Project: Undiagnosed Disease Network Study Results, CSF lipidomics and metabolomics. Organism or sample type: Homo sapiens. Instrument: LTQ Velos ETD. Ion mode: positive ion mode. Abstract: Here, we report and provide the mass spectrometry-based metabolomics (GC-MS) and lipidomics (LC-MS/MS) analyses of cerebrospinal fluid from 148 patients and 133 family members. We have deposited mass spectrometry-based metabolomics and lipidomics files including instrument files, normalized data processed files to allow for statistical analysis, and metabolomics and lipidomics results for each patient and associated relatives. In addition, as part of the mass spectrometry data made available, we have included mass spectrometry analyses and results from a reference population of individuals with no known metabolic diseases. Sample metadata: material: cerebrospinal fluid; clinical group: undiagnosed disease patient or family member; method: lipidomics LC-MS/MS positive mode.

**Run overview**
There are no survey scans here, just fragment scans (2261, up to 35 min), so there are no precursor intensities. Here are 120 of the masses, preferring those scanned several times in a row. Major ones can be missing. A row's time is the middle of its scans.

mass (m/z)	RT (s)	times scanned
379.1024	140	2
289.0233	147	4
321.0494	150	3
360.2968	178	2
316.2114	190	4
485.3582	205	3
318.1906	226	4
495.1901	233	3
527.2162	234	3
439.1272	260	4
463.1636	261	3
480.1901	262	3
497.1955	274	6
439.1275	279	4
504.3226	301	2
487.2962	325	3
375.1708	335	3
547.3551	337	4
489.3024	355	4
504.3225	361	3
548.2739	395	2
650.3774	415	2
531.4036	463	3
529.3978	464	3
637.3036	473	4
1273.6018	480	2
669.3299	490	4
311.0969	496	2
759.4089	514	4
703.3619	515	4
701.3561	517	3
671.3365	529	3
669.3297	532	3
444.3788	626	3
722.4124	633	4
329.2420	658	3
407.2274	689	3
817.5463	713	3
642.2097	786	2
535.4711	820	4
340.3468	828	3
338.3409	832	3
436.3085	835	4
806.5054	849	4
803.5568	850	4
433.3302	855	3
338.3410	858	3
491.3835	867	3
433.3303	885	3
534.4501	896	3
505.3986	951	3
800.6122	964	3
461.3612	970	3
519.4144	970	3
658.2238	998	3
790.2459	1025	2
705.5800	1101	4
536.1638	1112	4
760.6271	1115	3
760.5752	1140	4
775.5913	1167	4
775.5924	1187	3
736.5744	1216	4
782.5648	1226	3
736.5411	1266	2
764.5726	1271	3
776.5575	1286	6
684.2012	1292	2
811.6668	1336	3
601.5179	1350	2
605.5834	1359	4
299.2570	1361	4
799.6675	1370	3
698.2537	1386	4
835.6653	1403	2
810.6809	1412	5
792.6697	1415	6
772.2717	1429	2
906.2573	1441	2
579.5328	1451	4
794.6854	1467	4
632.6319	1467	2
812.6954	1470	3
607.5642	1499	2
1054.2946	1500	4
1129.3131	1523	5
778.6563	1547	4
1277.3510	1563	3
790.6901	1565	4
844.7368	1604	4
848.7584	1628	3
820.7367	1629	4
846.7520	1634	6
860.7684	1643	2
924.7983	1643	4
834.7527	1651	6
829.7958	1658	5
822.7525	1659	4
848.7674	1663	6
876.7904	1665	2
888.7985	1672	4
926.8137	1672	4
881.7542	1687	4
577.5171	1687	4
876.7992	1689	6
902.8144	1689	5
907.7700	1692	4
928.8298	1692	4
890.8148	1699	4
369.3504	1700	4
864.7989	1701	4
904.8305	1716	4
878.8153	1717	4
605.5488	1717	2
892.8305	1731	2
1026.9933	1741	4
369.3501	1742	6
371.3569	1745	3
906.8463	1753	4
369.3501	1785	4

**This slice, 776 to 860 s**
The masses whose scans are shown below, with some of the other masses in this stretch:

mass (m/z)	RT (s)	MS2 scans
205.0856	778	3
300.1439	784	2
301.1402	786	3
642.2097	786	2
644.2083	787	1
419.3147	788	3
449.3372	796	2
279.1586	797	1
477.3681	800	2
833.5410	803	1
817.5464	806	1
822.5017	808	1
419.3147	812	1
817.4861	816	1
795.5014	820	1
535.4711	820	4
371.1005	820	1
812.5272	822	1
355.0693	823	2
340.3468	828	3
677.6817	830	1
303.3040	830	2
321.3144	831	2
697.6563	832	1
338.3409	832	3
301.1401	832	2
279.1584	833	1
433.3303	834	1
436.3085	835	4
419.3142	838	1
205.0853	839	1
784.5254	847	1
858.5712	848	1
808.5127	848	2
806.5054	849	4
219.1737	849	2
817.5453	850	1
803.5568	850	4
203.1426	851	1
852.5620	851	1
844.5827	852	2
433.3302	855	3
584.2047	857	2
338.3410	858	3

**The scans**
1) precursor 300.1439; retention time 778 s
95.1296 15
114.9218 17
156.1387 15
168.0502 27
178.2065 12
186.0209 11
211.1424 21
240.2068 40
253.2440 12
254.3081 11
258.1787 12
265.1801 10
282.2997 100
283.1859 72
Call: By mass alone: 156.1387 C9H18NO+. No confident formula. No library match.

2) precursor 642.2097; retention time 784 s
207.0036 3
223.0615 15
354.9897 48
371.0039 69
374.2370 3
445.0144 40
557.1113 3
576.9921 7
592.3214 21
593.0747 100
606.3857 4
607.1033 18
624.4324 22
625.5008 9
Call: Likely siloxane background ion. This scan alone may not settle the call.

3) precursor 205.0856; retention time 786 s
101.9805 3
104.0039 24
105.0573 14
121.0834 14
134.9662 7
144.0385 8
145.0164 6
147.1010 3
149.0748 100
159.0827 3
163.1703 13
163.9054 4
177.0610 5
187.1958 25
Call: Best ion formula, uncertain: C12H13O3+. This scan alone may not settle the call. Much of the strong signal is not assigned to this ion.

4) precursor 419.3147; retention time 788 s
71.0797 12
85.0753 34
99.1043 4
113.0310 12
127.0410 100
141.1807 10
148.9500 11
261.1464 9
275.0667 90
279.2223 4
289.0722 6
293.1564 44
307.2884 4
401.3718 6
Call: Composition C26H43O4+; not identified further. This scan alone may not settle the call. Much of the strong signal is not assigned to this ion.

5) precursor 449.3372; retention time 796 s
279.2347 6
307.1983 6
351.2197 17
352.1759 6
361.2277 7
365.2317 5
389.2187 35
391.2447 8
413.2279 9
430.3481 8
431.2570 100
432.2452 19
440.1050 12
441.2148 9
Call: Best ion formula, uncertain: C26H45N2O4+. This scan alone may not settle the call. Much of the strong signal is not assigned to this ion.

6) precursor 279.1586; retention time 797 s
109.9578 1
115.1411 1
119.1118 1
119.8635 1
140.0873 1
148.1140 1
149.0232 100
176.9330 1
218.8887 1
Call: Likely formula C16H22O4 ([M+H]+, ion C16H23O4+).
Fragment ions: 149.0232 C8H5O3+
Possible structures for C16H22O4 [M+H]+ (probability): Diisobutyl phthalate, CC(C)COC(=O)c1ccccc1C(=O)OCC(C)C, p=0.29; Dibutyl phthalate, CCCCOC(=O)c1ccccc1C(=O)OCCCC, p=0.07; Octyl hydrogen phthalate, CCCCCCCCOC(=O)c1ccccc1C(=O)O, p=0.06; something else, p=0.58

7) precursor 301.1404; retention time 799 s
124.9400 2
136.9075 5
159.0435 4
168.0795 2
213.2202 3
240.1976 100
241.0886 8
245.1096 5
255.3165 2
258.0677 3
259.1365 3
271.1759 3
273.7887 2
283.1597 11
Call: Composition C16H22NaO4+; not identified further. Another ion of the same compound would help confirm this.

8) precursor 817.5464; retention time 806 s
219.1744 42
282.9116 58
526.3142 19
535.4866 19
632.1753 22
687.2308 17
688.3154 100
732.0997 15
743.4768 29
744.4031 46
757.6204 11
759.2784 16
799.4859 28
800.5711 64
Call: Best ion formula, uncertain: C48H73N4O7+. Another ion of the same compound would help confirm this. Much of the strong signal is not assigned to this ion.

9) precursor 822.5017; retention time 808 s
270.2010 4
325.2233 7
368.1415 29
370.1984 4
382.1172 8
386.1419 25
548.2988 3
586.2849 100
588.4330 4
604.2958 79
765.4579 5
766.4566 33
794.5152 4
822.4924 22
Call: Best ion formula, uncertain: C48H69N3NaO7+. This scan alone may not settle the call.

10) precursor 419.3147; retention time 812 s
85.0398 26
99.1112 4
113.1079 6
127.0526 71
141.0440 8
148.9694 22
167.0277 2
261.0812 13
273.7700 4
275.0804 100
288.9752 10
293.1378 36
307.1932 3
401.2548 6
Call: Composition C26H43O4+; not identified further. This scan alone may not settle the call. Much of the strong signal is not assigned to this ion.

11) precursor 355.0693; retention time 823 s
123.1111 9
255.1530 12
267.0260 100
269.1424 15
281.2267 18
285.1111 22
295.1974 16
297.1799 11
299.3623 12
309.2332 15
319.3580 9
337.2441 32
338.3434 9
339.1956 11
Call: Likely siloxane background ion. This scan alone may not settle the call.

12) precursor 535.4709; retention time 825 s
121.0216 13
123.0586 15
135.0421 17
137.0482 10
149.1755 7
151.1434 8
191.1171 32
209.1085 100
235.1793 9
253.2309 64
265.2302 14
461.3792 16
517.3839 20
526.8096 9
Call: Composition C34H63O4+; not identified further. This scan alone may not settle the call.

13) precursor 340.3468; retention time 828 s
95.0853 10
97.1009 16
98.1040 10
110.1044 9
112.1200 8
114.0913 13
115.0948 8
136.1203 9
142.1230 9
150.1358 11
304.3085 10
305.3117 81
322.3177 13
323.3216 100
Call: Mass differences fit NH3 to 323.3216. By mass alone: 114.0913 C6H12NO+, 97.1009 C7H13+, 95.0853 C7H11+. No confident formula. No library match.

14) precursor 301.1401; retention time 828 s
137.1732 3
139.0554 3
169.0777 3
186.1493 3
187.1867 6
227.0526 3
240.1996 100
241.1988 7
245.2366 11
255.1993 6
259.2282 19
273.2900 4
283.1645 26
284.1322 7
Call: Composition C16H22NaO4+; not identified further. Another ion of the same compound would help confirm this.

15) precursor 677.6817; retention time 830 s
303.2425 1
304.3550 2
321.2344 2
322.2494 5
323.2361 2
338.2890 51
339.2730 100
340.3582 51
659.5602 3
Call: Best ion formula, uncertain: C44H87N2O2+. What was isolated is the M+2 isotope of that ion.

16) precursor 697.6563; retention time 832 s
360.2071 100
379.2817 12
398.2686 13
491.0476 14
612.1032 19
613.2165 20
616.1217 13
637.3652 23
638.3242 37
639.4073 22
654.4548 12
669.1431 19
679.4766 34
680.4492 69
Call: Composition C44H86N2NaO2+; not identified further. Another ion of the same compound would help confirm this. Much of the strong signal is not assigned to this ion.

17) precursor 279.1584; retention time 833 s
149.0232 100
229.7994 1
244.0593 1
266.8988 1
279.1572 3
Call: Likely formula C16H22O4 ([M+H]+, ion C16H23O4+).
Fragment ions: 149.0232 C8H5O3+; 279.1572 C16H23O4+ (precursor)
Possible structures for C16H22O4 [M+H]+ (probability): Dibutyl phthalate, CCCCOC(=O)c1ccccc1C(=O)OCCCC, p=0.27; Octyl hydrogen phthalate, CCCCCCCCOC(=O)c1ccccc1C(=O)O, p=0.05; Diisobutyl phthalate, CC(C)COC(=O)c1ccccc1C(=O)OCC(C)C, p=0.05; something else, p=0.63

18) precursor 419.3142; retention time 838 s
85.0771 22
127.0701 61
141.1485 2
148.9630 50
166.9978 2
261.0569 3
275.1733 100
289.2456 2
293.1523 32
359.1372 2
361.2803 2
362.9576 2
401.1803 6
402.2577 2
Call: Best ion formula, uncertain: C26H43O4+. This scan alone may not settle the call. Much of the strong signal is not assigned to this ion.

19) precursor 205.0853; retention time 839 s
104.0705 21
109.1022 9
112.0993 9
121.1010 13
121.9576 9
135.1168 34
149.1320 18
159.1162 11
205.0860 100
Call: Composition C12H13O3+; not identified further. This scan alone may not settle the call.

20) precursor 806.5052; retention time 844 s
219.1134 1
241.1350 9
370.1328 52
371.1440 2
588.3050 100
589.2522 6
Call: Likely formula C48H69N3O6 ([M+Na]+, ion C48H69N3NaO6+). This scan alone may not settle the call.
Fragment ions: 370.1328 C26H16N3+

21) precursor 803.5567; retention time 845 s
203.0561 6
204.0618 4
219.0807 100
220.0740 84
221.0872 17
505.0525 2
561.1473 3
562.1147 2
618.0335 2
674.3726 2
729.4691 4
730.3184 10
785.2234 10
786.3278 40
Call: [M+NH4]+ of C48H69N3O6; a weak lead is Irganox 3114, CC(C)(C)c1cc(Cn2c(=O)n(Cc3cc(C(C)(C)C)c(O)c(C(C)(C)C)c3)c(=O)n(Cc3cc(C(C)(C)C)c(O)c(C(C)(C)C)c3)c2=O)cc(C(C)(C)C)c1O or something close to it. What was isolated is the M+2 isotope of that ion.

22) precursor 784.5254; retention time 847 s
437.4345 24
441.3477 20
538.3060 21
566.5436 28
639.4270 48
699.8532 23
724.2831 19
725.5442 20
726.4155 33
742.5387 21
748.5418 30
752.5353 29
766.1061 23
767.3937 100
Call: Elutes with scan 20, and the two masses fit one molecule, C48H69N3O6, as [M+Na]+ there and [M+H]+ here. The ion is then C48H70N3O6+.

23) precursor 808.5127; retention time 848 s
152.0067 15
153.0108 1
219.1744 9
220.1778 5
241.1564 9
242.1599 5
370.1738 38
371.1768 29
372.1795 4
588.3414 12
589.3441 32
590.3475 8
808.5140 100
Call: Best ion formula, uncertain: C48H69N3NaO6+. What was isolated is the M+2 isotope of that ion.

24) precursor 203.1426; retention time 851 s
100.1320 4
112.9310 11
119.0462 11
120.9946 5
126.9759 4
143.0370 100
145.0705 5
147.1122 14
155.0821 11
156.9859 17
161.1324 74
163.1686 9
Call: Mass differences fit C2H2O to 161.1324. By mass alone: 161.1324 C12H17+. No confident formula. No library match.

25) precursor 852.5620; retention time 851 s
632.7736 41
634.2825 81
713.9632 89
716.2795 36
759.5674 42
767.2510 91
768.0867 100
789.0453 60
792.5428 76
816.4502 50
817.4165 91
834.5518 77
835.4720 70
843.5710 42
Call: Mass differences fit H2O to 834.5518, C2H4O2 to 792.5428. No confident formula. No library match.

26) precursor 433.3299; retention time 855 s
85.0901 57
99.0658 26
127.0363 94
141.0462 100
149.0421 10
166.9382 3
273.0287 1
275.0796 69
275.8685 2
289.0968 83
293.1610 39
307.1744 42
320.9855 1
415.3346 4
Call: Best ion formula, uncertain: C27H45O4+. This scan alone may not settle the call. Much of the strong signal is not assigned to this ion.

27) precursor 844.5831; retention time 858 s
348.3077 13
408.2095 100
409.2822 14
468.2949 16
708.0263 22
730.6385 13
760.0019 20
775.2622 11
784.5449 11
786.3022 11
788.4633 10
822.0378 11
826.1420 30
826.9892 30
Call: A weak lead: PE 44:8, C49H82NO8P, [M+H]+.

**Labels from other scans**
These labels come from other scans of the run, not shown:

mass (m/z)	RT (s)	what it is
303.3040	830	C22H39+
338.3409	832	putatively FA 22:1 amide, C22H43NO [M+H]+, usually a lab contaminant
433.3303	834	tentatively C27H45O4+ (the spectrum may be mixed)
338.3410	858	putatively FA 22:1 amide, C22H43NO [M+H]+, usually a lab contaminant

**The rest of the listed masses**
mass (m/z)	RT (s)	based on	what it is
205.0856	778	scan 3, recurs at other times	tentatively C12H13O3+ (the spectrum may be mixed) (perhaps background, or a peak's tail)
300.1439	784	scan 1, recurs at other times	not assigned (perhaps background, or a peak's tail)
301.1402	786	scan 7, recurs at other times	probably C16H22NaO4+ (perhaps background, or a peak's tail)
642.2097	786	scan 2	probably a siloxane background ion
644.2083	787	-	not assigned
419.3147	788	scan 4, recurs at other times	probably C26H43O4+ (the spectrum may be mixed) (perhaps background, or a peak's tail)
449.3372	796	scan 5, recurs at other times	tentatively C26H45N2O4+ (the spectrum may be mixed) (perhaps background, or a peak's tail)
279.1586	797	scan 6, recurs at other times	probably C16H22O4 [M+H]+ (perhaps background, or a peak's tail)
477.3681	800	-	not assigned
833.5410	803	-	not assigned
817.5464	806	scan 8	tentatively C48H73N4O7+ (the spectrum may be mixed)
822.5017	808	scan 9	tentatively C48H69N3NaO7+
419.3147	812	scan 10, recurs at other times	probably C26H43O4+ (the spectrum may be mixed) (perhaps background, or a peak's tail)
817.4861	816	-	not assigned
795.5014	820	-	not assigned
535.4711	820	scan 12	probably C34H63O4+
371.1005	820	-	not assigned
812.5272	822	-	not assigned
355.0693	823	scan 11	probably a siloxane background ion
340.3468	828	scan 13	not assigned
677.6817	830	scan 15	perhaps an isotope peak of C44H87N2O2+
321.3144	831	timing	probably [M+H-NH3]+ of the molecule that gives 338.3409 (putatively FA 22:1 amide), usually a lab contaminant
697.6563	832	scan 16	probably C44H86N2NaO2+ (the spectrum may be mixed)
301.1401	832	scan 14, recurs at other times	probably C16H22NaO4+ (perhaps background, or a peak's tail)
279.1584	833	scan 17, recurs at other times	probably C16H22O4 [M+H]+ (perhaps background, or a peak's tail)
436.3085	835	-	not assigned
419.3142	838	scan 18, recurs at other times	tentatively C26H43O4+ (the spectrum may be mixed) (perhaps background, or a peak's tail)
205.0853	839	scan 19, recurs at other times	probably C12H13O3+ (perhaps background, or a peak's tail)
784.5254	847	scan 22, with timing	probably [M+H]+ of the molecule that gives 806.5054 (C48H69N3O6)
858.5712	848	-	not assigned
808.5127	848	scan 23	perhaps an isotope peak of C48H69N3NaO6+
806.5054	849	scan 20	probably C48H69N3O6 [M+Na]+
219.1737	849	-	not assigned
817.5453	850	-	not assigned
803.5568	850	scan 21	perhaps an isotope peak of C48H73N4O6+
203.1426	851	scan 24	not assigned
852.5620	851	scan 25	not assigned
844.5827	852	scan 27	tentatively PE 44:8, C49H82NO8P [M+H]+
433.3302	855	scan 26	tentatively C27H45O4+ (the spectrum may be mixed)
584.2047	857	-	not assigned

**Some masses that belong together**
- At 832 s, 2 masses probably come from one molecule, putatively FA 22:1 amide (C22H43NO), usually a lab contaminant: 338.3409 [M+H]+ and 321.3144 [M+H-NH3]+.
- At 849 s, 2 masses probably come from one molecule, C48H69N3O6: 806.5054 [M+Na]+ and 784.5254 [M+H]+.